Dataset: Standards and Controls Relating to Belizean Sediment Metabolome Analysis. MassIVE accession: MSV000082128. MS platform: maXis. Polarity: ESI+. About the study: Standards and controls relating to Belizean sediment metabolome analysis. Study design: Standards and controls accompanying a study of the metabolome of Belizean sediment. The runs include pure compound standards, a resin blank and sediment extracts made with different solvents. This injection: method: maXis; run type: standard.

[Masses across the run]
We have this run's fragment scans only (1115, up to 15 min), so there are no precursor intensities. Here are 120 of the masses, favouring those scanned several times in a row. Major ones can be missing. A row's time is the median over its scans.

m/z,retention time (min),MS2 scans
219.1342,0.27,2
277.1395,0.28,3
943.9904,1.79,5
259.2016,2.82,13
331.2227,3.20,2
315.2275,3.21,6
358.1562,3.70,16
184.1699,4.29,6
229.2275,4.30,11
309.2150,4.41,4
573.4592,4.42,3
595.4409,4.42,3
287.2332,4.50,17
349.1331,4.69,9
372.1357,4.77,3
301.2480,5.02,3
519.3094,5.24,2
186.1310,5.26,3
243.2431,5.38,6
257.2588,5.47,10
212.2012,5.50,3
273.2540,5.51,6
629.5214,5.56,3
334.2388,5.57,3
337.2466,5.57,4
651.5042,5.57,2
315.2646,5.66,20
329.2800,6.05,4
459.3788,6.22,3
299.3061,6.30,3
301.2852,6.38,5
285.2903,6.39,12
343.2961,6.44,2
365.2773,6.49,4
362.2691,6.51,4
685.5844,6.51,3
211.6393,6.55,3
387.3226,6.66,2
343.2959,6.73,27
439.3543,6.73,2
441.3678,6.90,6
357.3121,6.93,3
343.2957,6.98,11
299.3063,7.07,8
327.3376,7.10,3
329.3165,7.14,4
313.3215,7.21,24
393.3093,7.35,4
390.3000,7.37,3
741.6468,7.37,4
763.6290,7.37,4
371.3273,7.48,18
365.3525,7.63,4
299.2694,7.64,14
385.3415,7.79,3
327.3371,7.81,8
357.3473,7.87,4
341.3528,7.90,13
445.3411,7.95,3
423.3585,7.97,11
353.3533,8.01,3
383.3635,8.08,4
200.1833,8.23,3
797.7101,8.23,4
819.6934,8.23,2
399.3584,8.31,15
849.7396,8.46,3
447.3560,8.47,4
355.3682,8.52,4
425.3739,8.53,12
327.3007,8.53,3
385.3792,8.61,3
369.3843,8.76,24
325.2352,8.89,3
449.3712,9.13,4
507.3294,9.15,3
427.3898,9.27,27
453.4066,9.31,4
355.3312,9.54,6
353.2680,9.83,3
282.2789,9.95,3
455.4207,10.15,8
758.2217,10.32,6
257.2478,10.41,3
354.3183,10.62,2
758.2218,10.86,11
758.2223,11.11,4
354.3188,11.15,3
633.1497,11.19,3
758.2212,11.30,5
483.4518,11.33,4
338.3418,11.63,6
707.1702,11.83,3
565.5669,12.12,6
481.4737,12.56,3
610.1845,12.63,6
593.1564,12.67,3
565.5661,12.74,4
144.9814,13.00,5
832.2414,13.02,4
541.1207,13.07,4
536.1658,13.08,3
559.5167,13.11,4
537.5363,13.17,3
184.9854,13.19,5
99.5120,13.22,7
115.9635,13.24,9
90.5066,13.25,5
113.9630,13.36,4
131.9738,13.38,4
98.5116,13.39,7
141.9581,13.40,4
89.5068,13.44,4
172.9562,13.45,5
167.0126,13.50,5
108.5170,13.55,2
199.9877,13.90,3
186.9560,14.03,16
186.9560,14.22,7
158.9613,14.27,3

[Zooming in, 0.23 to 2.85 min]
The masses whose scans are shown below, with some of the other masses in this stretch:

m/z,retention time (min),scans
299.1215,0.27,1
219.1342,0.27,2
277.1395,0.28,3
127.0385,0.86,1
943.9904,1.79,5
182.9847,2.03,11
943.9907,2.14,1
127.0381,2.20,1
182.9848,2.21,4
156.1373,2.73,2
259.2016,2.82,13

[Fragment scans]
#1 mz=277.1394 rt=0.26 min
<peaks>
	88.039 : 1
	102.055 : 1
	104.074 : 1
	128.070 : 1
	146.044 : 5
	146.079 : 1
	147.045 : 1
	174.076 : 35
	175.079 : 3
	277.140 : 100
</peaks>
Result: Formula candidates: C11H21N2O6+ 0.32. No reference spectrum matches.

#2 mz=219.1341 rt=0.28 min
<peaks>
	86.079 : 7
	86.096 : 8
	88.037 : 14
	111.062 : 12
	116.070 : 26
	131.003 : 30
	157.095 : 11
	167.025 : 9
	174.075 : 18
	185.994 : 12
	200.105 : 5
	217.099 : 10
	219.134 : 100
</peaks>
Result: Mass differences fit C2H7N to 174.075. No confident formula. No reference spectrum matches.

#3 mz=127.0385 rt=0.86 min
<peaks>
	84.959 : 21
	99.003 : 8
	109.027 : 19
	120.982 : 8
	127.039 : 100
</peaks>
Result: Composition C6H7O3+; not identified further. This scan alone may not settle the call.

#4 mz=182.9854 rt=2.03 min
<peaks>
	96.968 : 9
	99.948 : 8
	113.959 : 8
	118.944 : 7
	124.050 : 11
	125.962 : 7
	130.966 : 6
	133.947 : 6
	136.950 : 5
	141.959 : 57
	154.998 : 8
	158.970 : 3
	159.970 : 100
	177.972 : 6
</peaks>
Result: Reads as inorganic or metal-containing ion.

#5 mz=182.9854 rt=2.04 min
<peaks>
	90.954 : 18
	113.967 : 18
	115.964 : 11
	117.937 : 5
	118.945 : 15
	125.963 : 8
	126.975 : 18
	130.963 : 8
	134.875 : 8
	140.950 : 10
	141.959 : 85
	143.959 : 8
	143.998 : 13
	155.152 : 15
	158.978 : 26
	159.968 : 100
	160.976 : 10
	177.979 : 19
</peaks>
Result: Reads as inorganic or metal-containing ion. This scan alone may not settle the call.

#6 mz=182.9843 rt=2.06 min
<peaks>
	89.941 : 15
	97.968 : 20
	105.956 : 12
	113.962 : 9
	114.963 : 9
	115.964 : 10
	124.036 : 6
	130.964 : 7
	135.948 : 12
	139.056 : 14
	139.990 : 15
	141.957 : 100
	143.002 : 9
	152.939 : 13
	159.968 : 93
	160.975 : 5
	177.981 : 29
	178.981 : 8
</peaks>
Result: Reads as inorganic or metal-containing ion.

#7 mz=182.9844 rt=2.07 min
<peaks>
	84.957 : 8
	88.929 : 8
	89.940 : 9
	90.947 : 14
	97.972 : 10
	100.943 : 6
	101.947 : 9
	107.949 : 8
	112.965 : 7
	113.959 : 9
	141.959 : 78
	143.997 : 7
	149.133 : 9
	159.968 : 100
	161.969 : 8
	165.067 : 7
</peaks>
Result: Reads as inorganic or metal-containing ion.

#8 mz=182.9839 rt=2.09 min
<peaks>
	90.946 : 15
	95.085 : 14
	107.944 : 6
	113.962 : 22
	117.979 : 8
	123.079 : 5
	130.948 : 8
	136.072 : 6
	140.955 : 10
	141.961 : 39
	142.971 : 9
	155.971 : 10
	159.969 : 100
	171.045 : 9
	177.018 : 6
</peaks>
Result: Reads as inorganic or metal-containing ion.

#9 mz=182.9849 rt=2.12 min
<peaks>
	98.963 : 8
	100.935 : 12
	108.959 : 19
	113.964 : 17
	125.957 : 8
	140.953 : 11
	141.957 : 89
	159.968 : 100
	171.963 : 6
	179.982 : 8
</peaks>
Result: Reads as inorganic or metal-containing ion.

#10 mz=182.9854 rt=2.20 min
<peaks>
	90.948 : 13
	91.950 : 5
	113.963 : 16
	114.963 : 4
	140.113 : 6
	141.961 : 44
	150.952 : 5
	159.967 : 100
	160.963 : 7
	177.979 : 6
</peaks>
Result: Reads as inorganic or metal-containing ion.

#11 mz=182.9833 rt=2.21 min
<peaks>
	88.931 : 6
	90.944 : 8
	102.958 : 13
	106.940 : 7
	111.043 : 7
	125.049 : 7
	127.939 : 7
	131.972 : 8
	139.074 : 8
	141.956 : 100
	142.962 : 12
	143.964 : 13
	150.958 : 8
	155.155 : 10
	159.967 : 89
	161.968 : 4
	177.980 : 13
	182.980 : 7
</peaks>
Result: Reads as inorganic or metal-containing ion.

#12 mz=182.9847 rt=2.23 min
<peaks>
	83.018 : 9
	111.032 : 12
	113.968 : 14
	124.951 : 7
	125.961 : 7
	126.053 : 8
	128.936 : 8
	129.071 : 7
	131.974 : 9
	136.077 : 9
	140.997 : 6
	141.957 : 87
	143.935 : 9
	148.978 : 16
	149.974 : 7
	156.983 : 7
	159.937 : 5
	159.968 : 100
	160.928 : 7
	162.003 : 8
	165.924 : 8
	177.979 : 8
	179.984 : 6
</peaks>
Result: Reads as inorganic or metal-containing ion.

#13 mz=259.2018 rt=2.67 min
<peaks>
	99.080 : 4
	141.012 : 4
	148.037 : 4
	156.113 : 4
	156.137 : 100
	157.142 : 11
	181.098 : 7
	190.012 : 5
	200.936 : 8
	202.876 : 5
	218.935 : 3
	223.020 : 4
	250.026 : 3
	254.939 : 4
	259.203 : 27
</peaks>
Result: Likely formula C13H26N2O3 ([M+H]+, ion C13H27N2O3+). This scan alone may not settle the call.
Peaks: 259.203 precursor; 156.137 C9H18NO+ (loss of C4H9NO2)

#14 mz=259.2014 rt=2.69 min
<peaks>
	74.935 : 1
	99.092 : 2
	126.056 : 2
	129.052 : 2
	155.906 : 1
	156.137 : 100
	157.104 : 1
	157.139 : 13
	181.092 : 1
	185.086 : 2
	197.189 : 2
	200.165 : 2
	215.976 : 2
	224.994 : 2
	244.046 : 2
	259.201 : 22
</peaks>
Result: Likely formula C13H26N2O3 ([M+H]+, ion C13H27N2O3+). This scan alone may not settle the call.
Peaks: 259.201 precursor; 156.137 C9H18NO+ (loss of C4H9NO2)

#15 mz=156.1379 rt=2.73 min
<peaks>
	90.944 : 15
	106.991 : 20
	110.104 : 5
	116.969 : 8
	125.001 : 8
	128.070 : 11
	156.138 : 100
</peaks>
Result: Best ion formula, uncertain: C9H18NO+.

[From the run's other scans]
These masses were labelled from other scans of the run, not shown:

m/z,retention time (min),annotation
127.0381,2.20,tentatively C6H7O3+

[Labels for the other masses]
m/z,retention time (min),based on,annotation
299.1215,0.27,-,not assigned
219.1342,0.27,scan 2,not assigned
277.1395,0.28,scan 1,not assigned
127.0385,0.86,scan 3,probably C6H7O3+
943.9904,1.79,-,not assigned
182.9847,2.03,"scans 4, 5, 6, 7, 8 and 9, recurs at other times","probably an inorganic or metal-containing ion (perhaps background, or a peak's tail)"
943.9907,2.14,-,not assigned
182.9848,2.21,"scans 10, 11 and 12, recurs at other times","probably an inorganic or metal-containing ion (perhaps background, or a peak's tail)"
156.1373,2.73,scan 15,tentatively C9H18NO+
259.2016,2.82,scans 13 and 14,probably C13H26N2O3 [M+H]+